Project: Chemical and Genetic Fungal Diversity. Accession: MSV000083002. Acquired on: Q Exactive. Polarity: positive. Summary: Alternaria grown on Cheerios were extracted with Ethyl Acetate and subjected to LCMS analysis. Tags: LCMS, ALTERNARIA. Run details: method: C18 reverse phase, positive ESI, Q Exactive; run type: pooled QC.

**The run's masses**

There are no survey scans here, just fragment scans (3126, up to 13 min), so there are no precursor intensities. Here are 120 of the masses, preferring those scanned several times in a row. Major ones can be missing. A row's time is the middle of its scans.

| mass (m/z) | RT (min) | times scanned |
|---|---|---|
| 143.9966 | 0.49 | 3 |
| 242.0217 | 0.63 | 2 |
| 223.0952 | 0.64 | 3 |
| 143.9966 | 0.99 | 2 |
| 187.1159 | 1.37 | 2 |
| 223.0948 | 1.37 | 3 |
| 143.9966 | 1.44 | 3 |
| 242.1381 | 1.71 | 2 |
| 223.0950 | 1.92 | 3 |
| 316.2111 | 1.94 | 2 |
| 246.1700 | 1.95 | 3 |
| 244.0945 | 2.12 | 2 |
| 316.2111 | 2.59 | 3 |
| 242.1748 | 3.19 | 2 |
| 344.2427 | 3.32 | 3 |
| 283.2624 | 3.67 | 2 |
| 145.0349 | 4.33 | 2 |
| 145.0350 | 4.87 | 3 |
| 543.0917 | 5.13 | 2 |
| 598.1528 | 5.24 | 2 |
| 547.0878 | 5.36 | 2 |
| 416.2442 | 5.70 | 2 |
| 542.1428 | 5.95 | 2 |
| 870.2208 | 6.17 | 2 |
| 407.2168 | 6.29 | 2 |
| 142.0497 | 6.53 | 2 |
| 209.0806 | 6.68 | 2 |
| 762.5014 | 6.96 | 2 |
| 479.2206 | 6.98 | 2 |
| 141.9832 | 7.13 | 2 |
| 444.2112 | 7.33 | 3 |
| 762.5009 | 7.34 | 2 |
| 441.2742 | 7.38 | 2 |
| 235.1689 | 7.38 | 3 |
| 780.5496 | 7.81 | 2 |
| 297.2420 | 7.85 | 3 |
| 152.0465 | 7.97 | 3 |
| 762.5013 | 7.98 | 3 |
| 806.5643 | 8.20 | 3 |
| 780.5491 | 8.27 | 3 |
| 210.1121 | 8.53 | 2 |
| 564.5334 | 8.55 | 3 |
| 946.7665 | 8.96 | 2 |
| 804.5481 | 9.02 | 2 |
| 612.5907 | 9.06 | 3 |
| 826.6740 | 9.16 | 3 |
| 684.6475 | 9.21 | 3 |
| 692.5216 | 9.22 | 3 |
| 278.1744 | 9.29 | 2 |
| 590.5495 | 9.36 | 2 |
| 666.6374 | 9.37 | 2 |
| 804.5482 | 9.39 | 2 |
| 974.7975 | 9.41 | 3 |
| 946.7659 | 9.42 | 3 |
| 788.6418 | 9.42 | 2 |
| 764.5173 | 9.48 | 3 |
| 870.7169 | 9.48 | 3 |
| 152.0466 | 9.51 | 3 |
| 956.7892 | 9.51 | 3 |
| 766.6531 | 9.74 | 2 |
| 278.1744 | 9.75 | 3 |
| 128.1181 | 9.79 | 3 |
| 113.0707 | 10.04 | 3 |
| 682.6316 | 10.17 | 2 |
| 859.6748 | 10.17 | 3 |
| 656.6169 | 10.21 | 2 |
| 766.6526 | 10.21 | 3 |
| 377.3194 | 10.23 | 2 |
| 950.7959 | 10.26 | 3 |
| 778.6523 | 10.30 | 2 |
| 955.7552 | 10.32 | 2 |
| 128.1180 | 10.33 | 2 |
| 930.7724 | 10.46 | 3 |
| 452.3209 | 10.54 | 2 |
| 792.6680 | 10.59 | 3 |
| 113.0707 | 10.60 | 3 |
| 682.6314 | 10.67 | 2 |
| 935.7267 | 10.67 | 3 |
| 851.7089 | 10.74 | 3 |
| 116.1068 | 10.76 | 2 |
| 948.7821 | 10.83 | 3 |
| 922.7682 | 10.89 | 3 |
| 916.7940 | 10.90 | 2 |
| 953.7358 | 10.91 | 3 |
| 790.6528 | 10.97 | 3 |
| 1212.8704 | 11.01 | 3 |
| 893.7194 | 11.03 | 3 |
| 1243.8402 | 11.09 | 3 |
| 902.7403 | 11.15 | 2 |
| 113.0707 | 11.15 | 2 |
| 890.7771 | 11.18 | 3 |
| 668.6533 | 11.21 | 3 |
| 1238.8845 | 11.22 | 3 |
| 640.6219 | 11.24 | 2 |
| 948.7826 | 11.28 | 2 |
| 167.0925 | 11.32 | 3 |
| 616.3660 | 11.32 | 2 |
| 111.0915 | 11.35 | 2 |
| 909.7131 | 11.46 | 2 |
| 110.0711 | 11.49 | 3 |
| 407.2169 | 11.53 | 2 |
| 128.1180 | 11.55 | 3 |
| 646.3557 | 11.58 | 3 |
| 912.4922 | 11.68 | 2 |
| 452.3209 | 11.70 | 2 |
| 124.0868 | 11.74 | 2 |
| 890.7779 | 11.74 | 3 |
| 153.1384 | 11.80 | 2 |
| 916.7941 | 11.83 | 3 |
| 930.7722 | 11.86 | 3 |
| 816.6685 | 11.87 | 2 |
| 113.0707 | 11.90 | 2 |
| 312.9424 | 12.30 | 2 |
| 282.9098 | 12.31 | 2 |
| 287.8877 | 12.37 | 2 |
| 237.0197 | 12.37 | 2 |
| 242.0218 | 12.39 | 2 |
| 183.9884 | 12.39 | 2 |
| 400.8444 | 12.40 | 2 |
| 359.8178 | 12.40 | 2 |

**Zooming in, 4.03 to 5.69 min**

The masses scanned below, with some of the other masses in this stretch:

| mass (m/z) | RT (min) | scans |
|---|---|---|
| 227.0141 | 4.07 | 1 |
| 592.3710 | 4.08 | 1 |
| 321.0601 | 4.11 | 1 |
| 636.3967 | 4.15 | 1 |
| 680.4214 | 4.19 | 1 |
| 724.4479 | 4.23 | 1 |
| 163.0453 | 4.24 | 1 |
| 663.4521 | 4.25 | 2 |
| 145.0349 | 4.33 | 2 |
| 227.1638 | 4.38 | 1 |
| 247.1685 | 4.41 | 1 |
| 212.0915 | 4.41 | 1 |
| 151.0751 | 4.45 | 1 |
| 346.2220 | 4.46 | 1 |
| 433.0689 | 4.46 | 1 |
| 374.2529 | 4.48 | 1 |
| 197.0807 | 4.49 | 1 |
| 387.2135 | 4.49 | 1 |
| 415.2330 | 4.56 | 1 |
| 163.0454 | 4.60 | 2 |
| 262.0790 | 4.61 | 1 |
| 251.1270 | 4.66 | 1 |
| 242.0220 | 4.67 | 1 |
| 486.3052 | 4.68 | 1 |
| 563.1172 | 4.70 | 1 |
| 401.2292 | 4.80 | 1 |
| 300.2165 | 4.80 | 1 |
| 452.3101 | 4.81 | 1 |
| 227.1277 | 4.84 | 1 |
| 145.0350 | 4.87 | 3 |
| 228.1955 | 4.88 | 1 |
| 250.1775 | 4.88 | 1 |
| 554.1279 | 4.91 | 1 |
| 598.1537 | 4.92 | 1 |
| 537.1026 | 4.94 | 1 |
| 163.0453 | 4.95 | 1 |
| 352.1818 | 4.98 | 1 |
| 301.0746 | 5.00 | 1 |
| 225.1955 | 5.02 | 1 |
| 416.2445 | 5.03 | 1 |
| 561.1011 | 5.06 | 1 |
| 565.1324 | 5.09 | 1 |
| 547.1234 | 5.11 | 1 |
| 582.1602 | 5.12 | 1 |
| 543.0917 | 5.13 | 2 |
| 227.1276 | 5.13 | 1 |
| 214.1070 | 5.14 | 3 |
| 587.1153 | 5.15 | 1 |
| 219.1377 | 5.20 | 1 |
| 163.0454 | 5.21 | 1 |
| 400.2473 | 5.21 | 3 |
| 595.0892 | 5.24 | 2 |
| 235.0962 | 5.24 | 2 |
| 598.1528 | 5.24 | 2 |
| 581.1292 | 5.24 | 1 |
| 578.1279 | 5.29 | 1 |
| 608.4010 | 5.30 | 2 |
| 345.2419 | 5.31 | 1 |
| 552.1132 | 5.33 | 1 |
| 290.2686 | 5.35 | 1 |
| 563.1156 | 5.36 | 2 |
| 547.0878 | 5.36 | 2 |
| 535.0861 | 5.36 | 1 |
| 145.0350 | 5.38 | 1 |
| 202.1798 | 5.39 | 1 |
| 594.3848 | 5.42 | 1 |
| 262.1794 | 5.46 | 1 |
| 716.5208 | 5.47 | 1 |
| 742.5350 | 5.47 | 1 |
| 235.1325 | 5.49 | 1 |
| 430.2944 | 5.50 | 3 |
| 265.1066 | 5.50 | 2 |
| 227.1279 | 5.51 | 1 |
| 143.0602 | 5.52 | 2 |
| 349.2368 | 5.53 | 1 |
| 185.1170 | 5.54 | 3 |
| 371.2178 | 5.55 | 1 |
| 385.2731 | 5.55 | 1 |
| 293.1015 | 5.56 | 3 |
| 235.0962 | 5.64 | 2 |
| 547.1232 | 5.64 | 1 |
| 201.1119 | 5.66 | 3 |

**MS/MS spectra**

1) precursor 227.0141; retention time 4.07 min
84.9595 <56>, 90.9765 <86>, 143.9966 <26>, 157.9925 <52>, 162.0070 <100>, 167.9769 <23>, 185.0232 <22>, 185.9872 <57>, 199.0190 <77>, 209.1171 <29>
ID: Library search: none. No confident formula. Losses from the precursor: CO to 199.0190.

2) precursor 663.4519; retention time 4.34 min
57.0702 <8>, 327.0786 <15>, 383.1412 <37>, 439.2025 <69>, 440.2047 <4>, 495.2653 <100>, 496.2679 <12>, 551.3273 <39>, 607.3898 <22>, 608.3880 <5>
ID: [M+H]+ of C42H63O4P; probably Tris(2,4-di-tert-butylphenyl)phosphate, CC(C)(C)c1ccc(OP(=O)(Oc2ccc(C(C)(C)C)cc2C(C)(C)C)Oc2ccc(C(C)(C)C)cc2C(C)(C)C)c(C(C)(C)C)c1 or a near isomer.
Annotated peaks: 57.0702 = C4H9+ | 327.0786 = C18H16O4P+ | 383.1412 = C22H24O4P+ | 439.2025 = C26H32O4P+ | 495.2653 = C30H40O4P+ | 551.3273 = C34H48O4P+ | 607.3898 = C38H56O4P+ (loss of C4H8)
Chance of each structure for C42H63O4P [M+H]+: Tris(2,4-di-tert-butylphenyl)phosphate, CC(C)(C)c1ccc(OP(=O)(Oc2ccc(C(C)(C)C)cc2C(C)(C)C)Oc2ccc(C(C)(C)C)cc2C(C)(C)C)c(C(C)(C)C)c1: 0.41 | other: 0.59

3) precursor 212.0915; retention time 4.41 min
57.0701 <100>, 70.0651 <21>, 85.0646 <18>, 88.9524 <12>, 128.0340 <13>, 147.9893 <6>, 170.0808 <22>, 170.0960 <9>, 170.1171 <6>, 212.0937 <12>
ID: Composition C10H14NO4+; not identified further.
Annotated peaks: 57.0701 = C4H9+ | 70.0651 = C4H8N+ | 85.0646 = C5H9O+ | 128.0340 = C5H6NO3+ (loss of C5H8O) | 170.0808 = C8H12NO3+ (loss of C2H2O) | 212.0937 = precursor

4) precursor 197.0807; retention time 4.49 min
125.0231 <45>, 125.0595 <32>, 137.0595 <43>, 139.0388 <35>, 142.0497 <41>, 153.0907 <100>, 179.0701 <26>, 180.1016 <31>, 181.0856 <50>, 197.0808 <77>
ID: Composition C10H13O4+; not identified further.
Annotated peaks: 125.0231 = C6H5O3+ (loss of C4H8O) | 125.0595 = C7H9O2+ (loss of C3H4O2) | 137.0595 = C8H9O2+ (loss of C2H4O2) | 139.0388 = C7H7O3+ (loss of C3H6O) | 153.0907 = C9H13O2+ (loss of CO2) | 179.0701 = C10H11O3+ (loss of H2O) | 197.0808 = precursor

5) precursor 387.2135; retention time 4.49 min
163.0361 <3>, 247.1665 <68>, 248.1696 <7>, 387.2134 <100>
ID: Likely formula C21H32O5 ([M+Na]+, ion C21H32NaO5+).
Annotated peaks: 247.1665 = C14H24NaO2+ | 387.2134 = precursor
Chance of each structure for C21H32O5 [M+Na]+: Talarolutin B, CC1CC(=O)C2=C(O1)OC1(C)CCC3C(C)(C)C(O)CC(O)C3(C)C1C2: 0.22 | Tricycloalternarene 6a, CC(CCC(O)C(C)(C)O)C1=CCC2(C)OC3=C(CC12)C(=O)CCC3O: 0.11 | Tricycloalternarene E, CC(CO)CCCC(C)C1=CCC2(C)OC3=C(CC12O)C(=O)C(O)CC3: 0.11 | Tricycloalternarene 6b, CC(CCC(O)C(C)(C)O)C1=CCC2(C)OC3=C(CC12)C(=O)C(O)CC3: 0.08 | other: 0.48

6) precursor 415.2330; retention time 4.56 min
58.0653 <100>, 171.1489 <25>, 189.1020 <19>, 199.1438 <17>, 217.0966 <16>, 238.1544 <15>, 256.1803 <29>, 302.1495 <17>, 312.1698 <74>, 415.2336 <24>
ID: Tentoxin, C22H30N4O4, [M+H]+, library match (level 2). SMILES C(=C1C(=O)NCC(=O)N(C)C(C)C(=O)NC(CC(C)C)C(=O)N1C)c1ccccc1 Isomers are not excluded.
Annotated peaks: 58.0653 = C3H8N+ | 171.1489 = C9H19N2O+ | 189.1020 = C11H13N2O+ | 199.1438 = C10H19N2O2+ | 217.0966 = C12H13N2O2+ | 238.1544 = C12H20N3O2+ | 256.1803 = C16H22N3+ | 302.1495 = C16H20N3O3+ | 312.1698 = C18H22N3O2+ | 415.2336 = precursor

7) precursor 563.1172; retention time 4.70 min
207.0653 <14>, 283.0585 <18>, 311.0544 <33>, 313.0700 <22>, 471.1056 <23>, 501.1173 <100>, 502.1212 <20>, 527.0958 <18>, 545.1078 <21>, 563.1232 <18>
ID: Likely formula C29H22O12 ([M+H]+, ion C29H23O12+).
Annotated peaks: 207.0653 = C11H11O4+ | 283.0585 = C16H11O5+ | 311.0544 = C17H11O6+ | 313.0700 = C17H13O6+ | 471.1056 = C27H19O8+ (loss of C2H4O4) | 501.1173 = C28H21O9+ (loss of CH2O3) | 527.0958 = C29H19O10+ (loss of 2 H2O) | 545.1078 = C29H21O11+ (loss of H2O) | 563.1232 = precursor

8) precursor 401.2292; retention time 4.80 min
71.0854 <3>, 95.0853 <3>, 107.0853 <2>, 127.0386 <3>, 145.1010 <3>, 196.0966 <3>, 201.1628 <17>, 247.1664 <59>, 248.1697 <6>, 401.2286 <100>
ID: Likely formula C22H34O5 ([M+Na]+, ion C22H34NaO5+).
Annotated peaks: 71.0854 = C5H11+ | 95.0853 = C7H11+ | 107.0853 = C8H11+ | 127.0386 = C6H7O3+ | 145.1010 = C11H13+ | 201.1628 = C15H21+ | 247.1664 = C14H24NaO2+ | 401.2286 = precursor
Chance of each structure for C22H34O5 [M+Na]+: Tricycloalternarene 7b, COC1CCC2=C(CC3C(C(C)CCC(O)C(C)(C)O)=CCC3(C)O2)C1=O: 0.09 | Tricycloalternarene 7a, COC1CCC(=O)C2=C1OC1(C)CC=C(C(C)CCC(O)C(C)(C)O)C1C2: 0.07 | other: 0.84

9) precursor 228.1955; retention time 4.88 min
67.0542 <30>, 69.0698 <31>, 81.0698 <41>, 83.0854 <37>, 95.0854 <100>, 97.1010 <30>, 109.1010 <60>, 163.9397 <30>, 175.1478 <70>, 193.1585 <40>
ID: Composition C13H26NO2+; not identified further.
Annotated peaks: 67.0542 = C5H7+ | 69.0698 = C5H9+ | 81.0698 = C6H9+ | 83.0854 = C6H11+ | 95.0854 = C7H11+ | 97.1010 = C7H13+ | 109.1010 = C8H13+ | 175.1478 = C13H19+ (loss of 2 H2O + NH3) | 193.1585 = C13H21O+ (loss of H2O + NH3)

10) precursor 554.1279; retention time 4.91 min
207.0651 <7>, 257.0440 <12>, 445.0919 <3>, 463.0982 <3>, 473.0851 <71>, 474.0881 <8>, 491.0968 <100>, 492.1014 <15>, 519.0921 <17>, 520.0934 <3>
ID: Likely formula C27H20O12 ([M+NH4]+, ion C27H24NO12+).
Annotated peaks: 207.0651 = C11H11O4+ | 257.0440 = C14H9O5+ | 473.0851 = C26H17O9+ | 491.0968 = C26H19O10+ (loss of CH5NO2) | 519.0921 = C27H19O11+ (loss of H2O + NH3)

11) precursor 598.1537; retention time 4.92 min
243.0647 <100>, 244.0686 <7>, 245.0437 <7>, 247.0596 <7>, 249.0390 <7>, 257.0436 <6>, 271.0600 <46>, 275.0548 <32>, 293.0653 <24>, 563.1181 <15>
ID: Likely formula C29H24O13 ([M+NH4]+, ion C29H28NO13+).
Annotated peaks: 243.0647 = C14H11O4+ | 245.0437 = C13H9O5+ | 247.0596 = C13H11O5+ | 249.0390 = C12H9O6+ | 257.0436 = C14H9O5+ | 271.0600 = C15H11O5+ | 275.0548 = C14H11O6+ | 293.0653 = C14H13O7+ | 563.1181 = C29H23O12+ (loss of H2O + NH3)

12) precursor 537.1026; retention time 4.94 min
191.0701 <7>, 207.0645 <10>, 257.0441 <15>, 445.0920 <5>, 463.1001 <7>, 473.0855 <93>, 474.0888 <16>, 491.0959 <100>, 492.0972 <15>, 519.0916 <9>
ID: Elutes with scan 10, and together they fit one molecule, C27H20O12, as [M+NH4]+ there and [M+H]+ here. That would make the ion C27H21O12+.
Annotated peaks: 191.0701 = C11H11O3+ | 207.0645 = C11H11O4+ | 257.0441 = C14H9O5+ | 445.0920 = C25H17O8+ (loss of C2H4O4) | 463.1001 = C25H19O9+ (loss of C2H2O3) | 473.0855 = C26H17O9+ (loss of CH2O2 + H2O) | 491.0959 = C26H19O10+ (loss of CH2O2) | 519.0916 = C27H19O11+ (loss of H2O)

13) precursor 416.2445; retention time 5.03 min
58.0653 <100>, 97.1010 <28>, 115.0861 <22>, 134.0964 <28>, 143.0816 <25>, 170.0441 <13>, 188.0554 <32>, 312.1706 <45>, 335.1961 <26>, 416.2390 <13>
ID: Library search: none. No confident formula. By mass alone: 143.0816 C6H11N2O2+, 134.0964 C9H12N+, 115.0861 C5H11N2O+, 97.1010 C7H13+, 58.0653 C3H8N+.

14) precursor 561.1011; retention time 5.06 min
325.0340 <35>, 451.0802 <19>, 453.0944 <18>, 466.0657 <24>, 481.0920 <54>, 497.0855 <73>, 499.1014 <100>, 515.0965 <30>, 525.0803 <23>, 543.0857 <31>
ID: Likely formula C29H20O12 ([M+H]+, ion C29H21O12+).
Annotated peaks: 325.0340 = C17H9O7+ | 451.0802 = C27H15O7+ | 453.0944 = C27H17O7+ | 466.0657 = C27H14O8+• | 481.0920 = C28H17O8+ (loss of CH4O4) | 497.0855 = C28H17O9+ (loss of CH2O2 + H2O) | 499.1014 = C28H19O9+ (loss of CH2O3) | 515.0965 = C28H19O10+ (loss of CH2O2) | 525.0803 = C29H17O10+ (loss of 2 H2O)
Chance of each structure for C29H20O12 [M+H]+: Verrulactone E, COc1cc(O)c2c(c1)C1=CC(=O)C3(O)c4c(OC)cc(O)c5c(=O)oc6cc(O)c(O)c(c6c45)C3C1(C)OC2=O: 0.07 | Alternarlactone B, COc1cc(O)c2c(c1)C1=CC(=O)C3(O)Oc4c(O)cc5oc(=O)c6c(O)cc(OC)cc6c5c4C3C1(C)OC2=O: 0.03 | other: 0.90

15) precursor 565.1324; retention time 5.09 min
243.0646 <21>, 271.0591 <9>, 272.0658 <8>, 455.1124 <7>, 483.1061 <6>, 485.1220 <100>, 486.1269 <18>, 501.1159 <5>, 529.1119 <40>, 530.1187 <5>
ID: Likely formula C29H24O12 ([M+H]+, ion C29H25O12+).
Annotated peaks: 243.0646 = C14H11O4+ | 271.0591 = C15H11O5+ | 455.1124 = C27H19O7+ | 483.1061 = C28H19O8+ | 485.1220 = C28H21O8+ (loss of CH4O4) | 501.1159 = C28H21O9+ (loss of CH2O2 + H2O) | 529.1119 = C29H21O10+ (loss of 2 H2O)
Chance of each structure for C29H24O12 [M+H]+: COc1cc(O)c(C(=O)O)c(-c2c(C)cc(O)c(O)c2-c2c(O)c(O)cc(C)c2-c2cc(O)cc(O)c2C(=O)O)c1 (in silico): 0.13 | other: 0.87

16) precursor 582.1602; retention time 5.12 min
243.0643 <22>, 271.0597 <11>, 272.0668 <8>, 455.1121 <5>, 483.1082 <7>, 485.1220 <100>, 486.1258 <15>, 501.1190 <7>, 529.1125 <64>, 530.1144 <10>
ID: Appears at about the same time as scan 15, and the two masses fit one molecule, C29H24O12, as [M+H]+ there and [M+NH4]+ here. The ion is then C29H28NO12+.
Annotated peaks: 243.0643 = C14H11O4+ | 271.0597 = C15H11O5+ | 455.1121 = C27H19O7+ | 483.1082 = C28H19O8+ | 485.1220 = C28H21O8+ | 501.1190 = C28H21O9+ | 529.1125 = C29H21O10+ (loss of 2 H2O + NH3)

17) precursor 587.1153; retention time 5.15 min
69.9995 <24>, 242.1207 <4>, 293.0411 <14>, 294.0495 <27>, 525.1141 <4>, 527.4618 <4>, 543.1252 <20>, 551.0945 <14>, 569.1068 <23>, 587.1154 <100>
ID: Comes out with scan 15, and the two masses fit one molecule, C29H24O12, as [M+H]+ there and [M+Na]+ here. The ion is then C29H24NaO12+.
Annotated peaks: 293.0411 = C15H10NaO5+ | 294.0495 = C15H11NaO5+• | 525.1141 = C28H22NaO9+ (loss of CH2O3) | 543.1252 = C28H24NaO10+ (loss of CO2) | 587.1154 = precursor

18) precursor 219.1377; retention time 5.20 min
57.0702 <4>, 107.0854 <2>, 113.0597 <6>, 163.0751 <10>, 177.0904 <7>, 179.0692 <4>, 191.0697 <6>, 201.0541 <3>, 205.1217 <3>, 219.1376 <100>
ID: Composition C14H19O2+; not identified further.
Annotated peaks: 57.0702 = C4H9+ | 107.0854 = C8H11+ | 113.0597 = C6H9O2+ | 163.0751 = C10H11O2+ (loss of C4H8) | 177.0904 = C11H13O2+ (loss of C3H6) | 205.1217 = C13H17O2+ (loss of CH2) | 219.1376 = precursor

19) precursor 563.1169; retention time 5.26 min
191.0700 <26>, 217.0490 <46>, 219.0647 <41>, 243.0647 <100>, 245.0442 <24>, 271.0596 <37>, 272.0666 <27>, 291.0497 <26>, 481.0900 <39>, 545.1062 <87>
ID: Likely formula C29H22O12 ([M+H]+, ion C29H23O12+).
Annotated peaks: 191.0700 = C11H11O3+ | 217.0490 = C12H9O4+ | 219.0647 = C12H11O4+ | 243.0647 = C14H11O4+ | 245.0442 = C13H9O5+ | 271.0596 = C15H11O5+ | 272.0666 = C15H12O5+• | 291.0497 = C14H11O7+ | 481.0900 = C28H17O8+ | 545.1062 = C29H21O11+ (loss of H2O)

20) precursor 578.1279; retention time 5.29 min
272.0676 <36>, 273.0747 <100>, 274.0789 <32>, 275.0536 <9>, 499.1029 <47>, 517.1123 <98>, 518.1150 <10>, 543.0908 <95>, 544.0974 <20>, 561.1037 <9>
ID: Likely formula C29H20O12 ([M+NH4]+, ion C29H24NO12+).
Annotated peaks: 272.0676 = C15H12O5+• | 273.0747 = C15H13O5+ | 275.0536 = C14H11O6+ | 499.1029 = C28H19O9+ (loss of CH5NO3) | 517.1123 = C28H21O10+ (loss of CH3NO2) | 543.0908 = C29H19O11+ (loss of H2O + NH3) | 544.0974 = C29H20O11+• | 561.1037 = C29H21O12+ (loss of NH3)

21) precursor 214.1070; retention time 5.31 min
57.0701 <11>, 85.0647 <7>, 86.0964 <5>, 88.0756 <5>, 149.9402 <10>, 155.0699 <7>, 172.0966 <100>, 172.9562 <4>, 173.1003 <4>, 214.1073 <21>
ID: Composition C10H16NO4+; not identified further.
Annotated peaks: 57.0701 = C4H9+ | 85.0647 = C5H9O+ | 86.0964 = C5H12N+ | 88.0756 = C4H10NO+ | 155.0699 = C8H11O3+ (loss of C2H5NO) | 172.0966 = C8H14NO3+ (loss of C2H2O) | 214.1073 = precursor

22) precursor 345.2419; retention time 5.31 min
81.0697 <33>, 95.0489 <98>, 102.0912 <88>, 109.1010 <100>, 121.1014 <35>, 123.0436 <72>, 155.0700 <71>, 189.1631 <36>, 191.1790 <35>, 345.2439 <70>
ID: Composition C22H33O3+; not identified further.
Annotated peaks: 81.0697 = C6H9+ | 95.0489 = C6H7O+ | 109.1010 = C8H13+ | 121.1014 = C9H13+ | 123.0436 = C7H7O2+ | 155.0700 = C8H11O3+ | 189.1631 = C14H21+ | 191.1790 = C14H23+ | 345.2439 = precursor
Chance of each structure for C22H32O3 [M+H]+: Tricycloalternarene 5b, COC1CCC2=C(CC3C(C(C)=CCC=C(C)C)CCC3(C)O2)C1=O: 0.08 | Tricycloalternarene 5a, COC1CCC(=O)C2=C1OC1(C)CCC(C(C)=CCC=C(C)C)C1C2: 0.06 | other: 0.86

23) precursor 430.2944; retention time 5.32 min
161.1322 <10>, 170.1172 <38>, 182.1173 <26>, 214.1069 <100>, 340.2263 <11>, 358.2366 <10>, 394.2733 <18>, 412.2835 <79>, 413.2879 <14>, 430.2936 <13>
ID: C26H39NO4, [M+H]+, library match (level 2). SMILES CCC(C)c1c(O)c(C(=O)C2C3C(C)CC(C)CC3C=CC2C2(C)OC2C)c(O)n1C.
Annotated peaks: 161.1322 = C12H17+ | 170.1172 = C9H16NO2+ (piece *c1c(O)c(C(C)CC)n(C)c1O) | 182.1173 = C10H16NO2+ | 214.1069 = C10H16NO4+ | 340.2263 = C22H30NO2+ (loss of C4H10O2) | 358.2366 = C22H32NO3+ (piece *C1C=CC2CC(C)CC(C)C2C1C(=O)c1c(O)c(C(C)CC)n(C)c1O) | 394.2733 = C26H36NO2+ (loss of 2 H2O) | 412.2835 = C26H38NO3+ (loss of H2O) | 430.2936 = precursor

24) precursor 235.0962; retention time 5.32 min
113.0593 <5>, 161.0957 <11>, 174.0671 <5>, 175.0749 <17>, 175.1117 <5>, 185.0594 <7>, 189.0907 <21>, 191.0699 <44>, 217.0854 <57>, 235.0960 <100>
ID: Likely formula C13H14O4 ([M+H]+, ion C13H15O4+).
Annotated peaks: 113.0593 = C6H9O2+ | 161.0957 = C11H13O+ (loss of C2H2O3) | 175.0749 = C11H11O2+ (loss of C2H4O2) | 185.0594 = C12H9O2+ | 189.0907 = C12H13O2+ (loss of CH2O2) | 191.0699 = C11H11O3+ (loss of C2H4O) | 217.0854 = C13H13O3+ (loss of H2O) | 235.0960 = precursor

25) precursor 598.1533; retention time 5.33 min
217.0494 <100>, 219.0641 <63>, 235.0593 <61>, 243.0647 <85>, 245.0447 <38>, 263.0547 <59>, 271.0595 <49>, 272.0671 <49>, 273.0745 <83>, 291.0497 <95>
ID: Likely formula C29H24O13 ([M+NH4]+, ion C29H28NO13+).
Annotated peaks: 217.0494 = C12H9O4+ | 219.0641 = C12H11O4+ | 235.0593 = C12H11O5+ | 243.0647 = C14H11O4+ | 245.0447 = C13H9O5+ | 263.0547 = C13H11O6+ | 271.0595 = C15H11O5+ | 272.0671 = C15H12O5+• | 273.0745 = C15H13O5+ | 291.0497 = C14H11O7+

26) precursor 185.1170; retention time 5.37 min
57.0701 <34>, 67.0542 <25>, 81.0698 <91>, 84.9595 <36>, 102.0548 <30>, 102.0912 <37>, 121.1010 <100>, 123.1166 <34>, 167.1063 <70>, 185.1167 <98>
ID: Likely formula C10H16O3 ([M+H]+, ion C10H17O3+).
Annotated peaks: 57.0701 = C4H9+ | 67.0542 = C5H7+ | 81.0698 = C6H9+ | 121.1010 = C9H13+ (loss of CH2O2 + H2O) | 123.1166 = C9H15+ (loss of CH2O3) | 167.1063 = C10H15O2+ (loss of H2O) | 185.1167 = precursor

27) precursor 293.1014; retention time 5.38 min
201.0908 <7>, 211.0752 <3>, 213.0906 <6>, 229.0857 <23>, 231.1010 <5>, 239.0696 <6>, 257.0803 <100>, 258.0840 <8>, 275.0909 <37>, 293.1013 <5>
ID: Neutral formula C15H16O6 ([M+H]+); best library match Altenuene, SMILES COc1cc(O)c2c(c1)C1=CC(O)C(O)CC1(C)OC2=O.
Annotated peaks: 213.0906 = C14H13O2+ (loss of CH4O4) | 229.0857 = C14H13O3+ (loss of CH2O2 + H2O) | 231.1010 = C14H15O3+ (loss of CH2O3) | 239.0696 = C15H11O3+ (loss of 3 H2O) | 257.0803 = C15H13O4+ (loss of 2 H2O) | 275.0909 = C15H15O5+ (loss of H2O) | 293.1013 = precursor

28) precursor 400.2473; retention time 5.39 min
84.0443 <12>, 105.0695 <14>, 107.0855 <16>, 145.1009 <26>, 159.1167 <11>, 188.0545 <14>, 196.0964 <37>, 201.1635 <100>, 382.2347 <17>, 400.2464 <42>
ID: Tentative: Altersetin (C24H33NO4, [M+H]+), CC=CC=CC1C=CC2CC(C)CCC2C1(C)C(O)=C1C(=O)C(C(C)O)N=C1O, or a close isomer. Could also be CC=CC=CC1C=CC2CC(C)CCC2C1(C)C(=O)c1c(O)[nH]c(C(C)O)c1O.
Annotated peaks: 84.0443 = C4H6NO+ | 105.0695 = C8H9+ | 107.0855 = C8H11+ | 145.1009 = C11H13+ | 159.1167 = C12H15+ | 196.0964 = C10H14NO3+ | 201.1635 = C15H21+ | 400.2464 = precursor

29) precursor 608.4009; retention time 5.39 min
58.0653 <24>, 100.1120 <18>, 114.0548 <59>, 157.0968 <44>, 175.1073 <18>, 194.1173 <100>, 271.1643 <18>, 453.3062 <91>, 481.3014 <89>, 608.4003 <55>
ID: Likely formula C31H53N5O7 ([M+H]+, ion C31H54N5O7+).
Annotated peaks: 58.0653 = C3H8N+ | 100.1120 = C6H14N+ | 114.0548 = C5H8NO2+ | 157.0968 = C7H13N2O2+ | 175.1073 = C7H15N2O3+ | 194.1173 = C11H16NO2+ | 271.1643 = C13H23N2O4+ | 453.3062 = C23H41N4O5+ | 481.3014 = C24H41N4O6+ | 608.4003 = precursor
Chance of each structure for C31H53N5O7 [M+H]+: CCC(C)C1NC(=O)C2CCCN2C(=O)C(C(C)CC)OC(=O)CCNC(=O)C(C)N(C)C(=O)C(C(C)CC)N(C)C1=O: 0.07 | CCC(C)C1N=C(O)C2CCCN2C(=O)C(CC(C)C)OC(=O)CCN=C(O)C(C)N(C)C(=O)C(C(C)CC)N(C)C1=O: 0.06 | other: 0.87

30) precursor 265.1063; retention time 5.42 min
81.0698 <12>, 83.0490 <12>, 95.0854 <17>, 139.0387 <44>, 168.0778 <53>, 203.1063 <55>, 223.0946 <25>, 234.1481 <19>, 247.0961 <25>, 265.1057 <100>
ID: Composition C14H17O5+; not identified further.
Annotated peaks: 81.0698 = C6H9+ | 83.0490 = C5H7O+ | 95.0854 = C7H11+ | 139.0387 = C7H7O3+ | 168.0778 = C9H12O3+• | 203.1063 = C13H15O2+ (loss of CH2O3) | 247.0961 = C14H15O4+ (loss of H2O) | 265.1057 = precursor

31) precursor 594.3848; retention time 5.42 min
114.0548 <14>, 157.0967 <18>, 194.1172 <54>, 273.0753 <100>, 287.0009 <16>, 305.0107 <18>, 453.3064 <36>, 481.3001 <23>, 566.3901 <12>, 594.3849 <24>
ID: Likely formula C30H51N5O7 ([M+H]+, ion C30H52N5O7+).
Annotated peaks: 114.0548 = C5H8NO2+ | 157.0967 = C7H13N2O2+ | 194.1172 = C11H16NO2+ | 273.0753 = C15H13O5+ | 453.3064 = C23H41N4O5+ | 481.3001 = C24H41N4O6+ | 566.3901 = C29H52N5O6+ (loss of CO) | 594.3849 = precursor

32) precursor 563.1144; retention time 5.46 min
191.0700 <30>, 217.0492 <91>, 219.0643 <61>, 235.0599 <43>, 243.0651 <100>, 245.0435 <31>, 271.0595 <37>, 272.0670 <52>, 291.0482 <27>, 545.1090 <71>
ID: Likely formula C29H22O12 ([M+H]+, ion C29H23O12+).
Annotated peaks: 191.0700 = C11H11O3+ | 217.0492 = C12H9O4+ | 219.0643 = C12H11O4+ | 235.0599 = C12H11O5+ | 243.0651 = C14H11O4+ | 245.0435 = C13H9O5+ | 271.0595 = C15H11O5+ | 272.0670 = C15H12O5+• | 545.1090 = C29H21O11+ (loss of H2O)

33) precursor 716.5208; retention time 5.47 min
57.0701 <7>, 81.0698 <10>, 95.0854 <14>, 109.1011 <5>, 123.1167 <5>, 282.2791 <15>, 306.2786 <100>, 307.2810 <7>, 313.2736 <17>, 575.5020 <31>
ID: PE 34:2, C39H74NO8P, [M+H]+; phosphatidylethanolamine by its class-specific fragments.
Annotated peaks: 57.0701 = C4H9+ | 81.0698 = C6H9+ | 95.0854 = C7H11+ | 109.1011 = C8H13+ | 123.1167 = C9H15+ | 282.2791 = C18H36NO+ | 306.2786 = C20H36NO+ | 313.2736 = C19H37O3+ | 575.5020 = C37H67O4+

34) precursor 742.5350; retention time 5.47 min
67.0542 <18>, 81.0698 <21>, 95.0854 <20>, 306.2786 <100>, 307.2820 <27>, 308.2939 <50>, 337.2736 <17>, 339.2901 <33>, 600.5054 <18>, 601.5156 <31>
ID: phosphatidylethanolamine; PE 36:3; C41H76NO8P; [M+H]+.
Annotated peaks: 67.0542 = C5H7+ | 81.0698 = C6H9+ | 95.0854 = C7H11+ | 306.2786 = C20H36NO+ | 308.2939 = C20H38NO+ | 337.2736 = C21H37O3+ | 339.2901 = C21H39O3+

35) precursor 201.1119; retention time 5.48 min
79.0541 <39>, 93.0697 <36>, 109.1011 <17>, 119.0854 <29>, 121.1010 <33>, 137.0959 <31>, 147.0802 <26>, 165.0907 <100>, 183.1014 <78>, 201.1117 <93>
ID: Composition C10H17O4+; not identified further.
Annotated peaks: 79.0541 = C6H7+ | 93.0697 = C7H9+ | 109.1011 = C8H13+ (loss of C2H4O4) | 119.0854 = C9H11+ | 121.1010 = C9H13+ (loss of CH4O4) | 137.0959 = C9H13O+ (loss of CH2O2 + H2O) | 147.0802 = C10H11O+ (loss of 3 H2O) | 165.0907 = C10H13O2+ (loss of 2 H2O) | 183.1014 = C10H15O3+ (loss of H2O) | 201.1117 = precursor

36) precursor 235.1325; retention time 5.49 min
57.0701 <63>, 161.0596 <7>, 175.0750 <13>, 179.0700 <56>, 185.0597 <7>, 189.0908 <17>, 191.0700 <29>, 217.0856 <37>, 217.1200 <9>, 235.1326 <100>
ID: Composition C14H19O3+; not identified further.
Annotated peaks: 57.0701 = C4H9+ | 161.0596 = C10H9O2+ (loss of C4H10O) | 175.0750 = C11H11O2+ (loss of C3H8O) | 179.0700 = C10H11O3+ (loss of C4H8) | 189.0908 = C12H13O2+ (loss of C2H6O) | 191.0700 = C11H11O3+ (loss of C3H8) | 235.1326 = precursor
Chance of each structure for C14H18O3 [M+H]+: Stiripentol, CC(C)(C)C(O)C=Cc1ccc2c(c1)OCO2: 0.15 | other: 0.85

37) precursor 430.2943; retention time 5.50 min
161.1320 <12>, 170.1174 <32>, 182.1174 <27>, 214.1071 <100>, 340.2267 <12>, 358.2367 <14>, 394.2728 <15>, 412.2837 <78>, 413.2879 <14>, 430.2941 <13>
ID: [M+H]+ of C26H39NO4; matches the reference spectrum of CCC(C)c1c(O)c(C(=O)C2C3C(C)CC(C)CC3C=CC2C2(C)OC2C)c(O)n1C.
Annotated peaks: 161.1320 = C12H17+ | 170.1174 = C9H16NO2+ (piece *c1c(O)c(C(C)CC)n(C)c1O) | 182.1174 = C10H16NO2+ | 214.1071 = C10H16NO4+ | 340.2267 = C22H30NO2+ (loss of C4H10O2) | 358.2367 = C22H32NO3+ (piece *C1C=CC2CC(C)CC(C)C2C1C(=O)c1c(O)c(C(C)CC)n(C)c1O) | 394.2728 = C26H36NO2+ (loss of 2 H2O) | 412.2837 = C26H38NO3+ (loss of H2O) | 430.2941 = precursor

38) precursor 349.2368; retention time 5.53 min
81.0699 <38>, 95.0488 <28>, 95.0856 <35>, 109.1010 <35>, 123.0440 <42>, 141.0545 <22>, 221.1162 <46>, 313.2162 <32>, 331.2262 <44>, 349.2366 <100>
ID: Composition C21H33O4+; not identified further.
Annotated peaks: 81.0699 = C6H9+ | 95.0488 = C6H7O+ | 95.0856 = C7H11+ | 109.1010 = C8H13+ | 123.0440 = C7H7O2+ | 141.0545 = C7H9O3+ | 221.1162 = C13H17O3+ | 313.2162 = C21H29O2+ (loss of 2 H2O) | 331.2262 = C21H31O3+ (loss of H2O) | 349.2366 = precursor

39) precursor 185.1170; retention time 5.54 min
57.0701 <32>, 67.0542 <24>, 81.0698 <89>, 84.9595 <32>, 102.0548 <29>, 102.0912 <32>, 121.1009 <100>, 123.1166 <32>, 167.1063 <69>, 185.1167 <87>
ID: Likely formula C10H16O3 ([M+H]+, ion C10H17O3+).
Annotated peaks: 57.0701 = C4H9+ | 67.0542 = C5H7+ | 81.0698 = C6H9+ | 121.1009 = C9H13+ (loss of CH2O2 + H2O) | 123.1166 = C9H15+ (loss of CH2O3) | 167.1063 = C10H15O2+ (loss of H2O) | 185.1167 = precursor

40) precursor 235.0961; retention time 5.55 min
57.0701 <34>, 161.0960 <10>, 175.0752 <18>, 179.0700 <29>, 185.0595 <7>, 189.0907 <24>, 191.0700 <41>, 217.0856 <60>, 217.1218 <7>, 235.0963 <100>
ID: Likely formula C13H14O4 ([M+H]+, ion C13H15O4+).
Annotated peaks: 57.0701 = C4H9+ | 161.0960 = C11H13O+ (loss of C2H2O3) | 175.0752 = C11H11O2+ (loss of C2H4O2) | 179.0700 = C10H11O3+ (loss of C3H4O) | 185.0595 = C12H9O2+ | 189.0907 = C12H13O2+ (loss of CH2O2) | 191.0700 = C11H11O3+ (loss of C2H4O) | 217.0856 = C13H13O3+ (loss of H2O) | 235.0963 = precursor

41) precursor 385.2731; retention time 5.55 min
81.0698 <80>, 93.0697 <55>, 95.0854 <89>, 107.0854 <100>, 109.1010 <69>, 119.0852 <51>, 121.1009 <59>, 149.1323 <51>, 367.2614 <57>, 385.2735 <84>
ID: Composition C25H37O3+; not identified further.
Annotated peaks: 81.0698 = C6H9+ | 93.0697 = C7H9+ | 95.0854 = C7H11+ | 107.0854 = C8H11+ | 109.1010 = C8H13+ | 119.0852 = C9H11+ | 121.1009 = C9H13+ | 149.1323 = C11H17+ | 367.2614 = C25H35O2+ (loss of H2O) | 385.2735 = precursor

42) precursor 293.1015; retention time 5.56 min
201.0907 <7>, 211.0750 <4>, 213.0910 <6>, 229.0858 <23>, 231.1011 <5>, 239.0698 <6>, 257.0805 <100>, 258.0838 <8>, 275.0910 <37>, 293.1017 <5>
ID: Neutral formula C15H16O6 ([M+H]+); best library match Altenuene, SMILES c12cc(OC)cc(O)c1C(=O)OC1(C)CC(O)C(O)C=C21.
Annotated peaks: 201.0907 = C13H13O2+ (loss of C2H4O4) | 211.0750 = C14H11O2+ | 213.0910 = C14H13O2+ (loss of CH4O4) | 229.0858 = C14H13O3+ (loss of CH2O2 + H2O) | 231.1011 = C14H15O3+ (loss of CH2O3) | 239.0698 = C15H11O3+ (loss of 3 H2O) | 257.0805 = C15H13O4+ (loss of 2 H2O) | 275.0910 = C15H15O5+ (loss of H2O) | 293.1017 = precursor

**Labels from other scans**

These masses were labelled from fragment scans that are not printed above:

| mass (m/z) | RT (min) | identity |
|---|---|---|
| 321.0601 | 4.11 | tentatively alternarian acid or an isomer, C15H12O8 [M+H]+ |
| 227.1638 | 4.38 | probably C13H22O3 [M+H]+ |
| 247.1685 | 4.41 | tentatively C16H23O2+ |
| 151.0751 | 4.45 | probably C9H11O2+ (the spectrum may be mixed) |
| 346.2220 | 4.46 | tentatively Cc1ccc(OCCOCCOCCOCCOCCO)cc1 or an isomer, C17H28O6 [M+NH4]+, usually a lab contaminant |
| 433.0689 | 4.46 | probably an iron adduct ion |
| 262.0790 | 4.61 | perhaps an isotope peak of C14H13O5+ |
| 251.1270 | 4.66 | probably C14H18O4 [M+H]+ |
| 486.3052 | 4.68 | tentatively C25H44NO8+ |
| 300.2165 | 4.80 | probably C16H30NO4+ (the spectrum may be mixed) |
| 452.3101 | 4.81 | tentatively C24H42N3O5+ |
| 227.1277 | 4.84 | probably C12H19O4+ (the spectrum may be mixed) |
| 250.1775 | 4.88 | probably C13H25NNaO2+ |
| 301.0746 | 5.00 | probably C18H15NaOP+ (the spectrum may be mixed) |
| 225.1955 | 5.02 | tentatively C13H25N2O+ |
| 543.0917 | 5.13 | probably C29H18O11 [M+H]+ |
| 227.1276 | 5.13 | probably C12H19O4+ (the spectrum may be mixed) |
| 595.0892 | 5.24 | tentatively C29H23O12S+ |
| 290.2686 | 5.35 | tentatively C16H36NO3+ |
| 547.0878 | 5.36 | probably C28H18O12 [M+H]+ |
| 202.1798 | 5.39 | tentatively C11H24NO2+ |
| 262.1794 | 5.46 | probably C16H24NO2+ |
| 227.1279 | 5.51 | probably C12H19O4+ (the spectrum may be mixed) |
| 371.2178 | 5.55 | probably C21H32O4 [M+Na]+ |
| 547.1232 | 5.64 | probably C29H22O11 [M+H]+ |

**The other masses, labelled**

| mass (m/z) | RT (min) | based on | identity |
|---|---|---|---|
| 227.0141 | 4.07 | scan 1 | unlabelled |
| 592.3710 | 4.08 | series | probably an ethoxylated polymer, in a series with steps of C2H4O |
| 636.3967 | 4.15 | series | probably an ethoxylated polymer, in a series with steps of C2H4O |
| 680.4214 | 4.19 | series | probably an ethoxylated polymer, in a series with steps of C2H4O |
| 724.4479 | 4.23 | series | probably an ethoxylated polymer, in a series with steps of C2H4O |
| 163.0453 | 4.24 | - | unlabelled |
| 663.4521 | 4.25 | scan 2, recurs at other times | likely Tris(2,4-di-tert-butylphenyl)phosphate or an isomer, C42H63O4P [M+H]+, usually a lab contaminant (perhaps background, or a peak's tail) |
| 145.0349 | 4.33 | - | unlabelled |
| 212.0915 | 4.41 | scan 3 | C10H14NO4+ |
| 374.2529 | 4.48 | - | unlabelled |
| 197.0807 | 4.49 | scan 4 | C10H13O4+ |
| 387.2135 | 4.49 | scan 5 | probably C21H32O5 [M+Na]+ |
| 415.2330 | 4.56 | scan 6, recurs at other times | putatively Tentoxin or an isomer, C22H30N4O4 [M+H]+ (perhaps background, or a peak's tail) |
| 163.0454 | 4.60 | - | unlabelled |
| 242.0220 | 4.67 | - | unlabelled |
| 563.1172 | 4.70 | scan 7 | probably C29H22O12 [M+H]+ |
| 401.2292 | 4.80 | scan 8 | probably C22H34O5 [M+Na]+ |
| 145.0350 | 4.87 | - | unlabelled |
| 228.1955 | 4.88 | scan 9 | C13H26NO2+ |
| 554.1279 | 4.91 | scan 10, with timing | probably [M+NH4]+ of the molecule that gives 537.1026 (C27H20O12) |
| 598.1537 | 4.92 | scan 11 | probably C29H24O13 [M+NH4]+ |
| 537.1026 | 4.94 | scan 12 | probably C27H20O12 [M+H]+ |
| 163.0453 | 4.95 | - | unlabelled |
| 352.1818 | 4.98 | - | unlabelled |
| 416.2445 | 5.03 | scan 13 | unlabelled |
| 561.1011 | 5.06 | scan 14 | probably C29H20O12 [M+H]+ |
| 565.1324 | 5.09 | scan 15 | probably C29H24O12 [M+H]+ |
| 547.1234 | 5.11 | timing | probably [M+H-H2O]+ of the molecule that gives 565.1324 (C29H24O12) |
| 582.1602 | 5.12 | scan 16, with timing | probably [M+NH4]+ of the molecule that gives 565.1324 (C29H24O12) |
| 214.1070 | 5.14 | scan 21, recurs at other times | C10H16NO4+ (perhaps background, or a peak's tail) |
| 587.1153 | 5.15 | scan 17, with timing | probably [M+Na]+ of the molecule that gives 565.1324 (C29H24O12) |
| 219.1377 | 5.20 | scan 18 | C14H19O2+ |
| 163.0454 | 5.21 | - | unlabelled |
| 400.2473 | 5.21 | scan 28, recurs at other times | tentatively Altersetin or an isomer, C24H33NO4 [M+H]+ (perhaps background, or a peak's tail) |
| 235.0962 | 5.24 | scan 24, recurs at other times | probably C13H14O4 [M+H]+ (perhaps background, or a peak's tail) |
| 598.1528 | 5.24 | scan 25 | probably C29H24O13 [M+NH4]+ |
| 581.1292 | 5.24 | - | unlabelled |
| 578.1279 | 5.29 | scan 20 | probably C29H20O12 [M+NH4]+ |
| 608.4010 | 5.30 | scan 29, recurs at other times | probably C31H53N5O7 [M+H]+ (perhaps background, or a peak's tail) |
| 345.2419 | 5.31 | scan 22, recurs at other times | C22H33O3+ (perhaps background, or a peak's tail) |
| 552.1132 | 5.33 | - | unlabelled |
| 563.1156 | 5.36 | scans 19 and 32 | probably C29H22O12 [M+H]+ |
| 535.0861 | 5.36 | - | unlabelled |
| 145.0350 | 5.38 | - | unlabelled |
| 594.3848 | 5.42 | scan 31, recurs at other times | probably C30H51N5O7 [M+H]+ (perhaps background, or a peak's tail) |
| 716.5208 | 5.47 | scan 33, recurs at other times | PE 34:2, C39H74NO8P [M+H]+ (perhaps background, or a peak's tail) |
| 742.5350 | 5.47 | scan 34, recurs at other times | PE 36:3, C41H76NO8P [M+H]+ (perhaps background, or a peak's tail) |
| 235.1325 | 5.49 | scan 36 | C14H19O3+ |
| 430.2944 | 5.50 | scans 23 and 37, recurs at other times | putatively CCC(C)c1c(O)c(C(=O)C2C3C(C)CC(C)CC3C=CC2C2(C)OC2C)c(O)n1C, C26H39NO4 [M+H]+ (perhaps background, or a peak's tail) |
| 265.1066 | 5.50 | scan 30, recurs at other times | C14H17O5+ (perhaps background, or a peak's tail) |
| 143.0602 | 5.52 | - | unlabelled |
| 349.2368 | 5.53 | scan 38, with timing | probably [M+H]+ of the molecule that gives 371.2178 (C21H32O4) |
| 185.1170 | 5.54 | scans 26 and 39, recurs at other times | probably C10H16O3 [M+H]+ (perhaps background, or a peak's tail) |
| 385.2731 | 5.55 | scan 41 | C25H37O3+ |
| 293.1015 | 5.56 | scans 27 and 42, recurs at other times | putatively Altenuene, C15H16O6 [M+H]+ (perhaps background, or a peak's tail) |
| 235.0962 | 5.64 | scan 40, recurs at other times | probably C13H14O4 [M+H]+ (perhaps background, or a peak's tail) |
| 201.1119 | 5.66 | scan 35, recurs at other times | C10H17O4+ (perhaps background, or a peak's tail) |

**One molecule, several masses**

- At 4.94 min, 2 masses probably come from one molecule, C27H20O12: 537.1026 [M+H]+ and 554.1279 [M+NH4]+.
- At 5.09 min, 4 masses probably come from one molecule, C29H24O12: 565.1324 [M+H]+, 587.1153 [M+Na]+, 582.1602 [M+NH4]+ and 547.1234 [M+H-H2O]+.
- At 5.55 min, 2 masses probably come from one molecule, C21H32O4: 371.2178 [M+Na]+ and 349.2368 [M+H]+.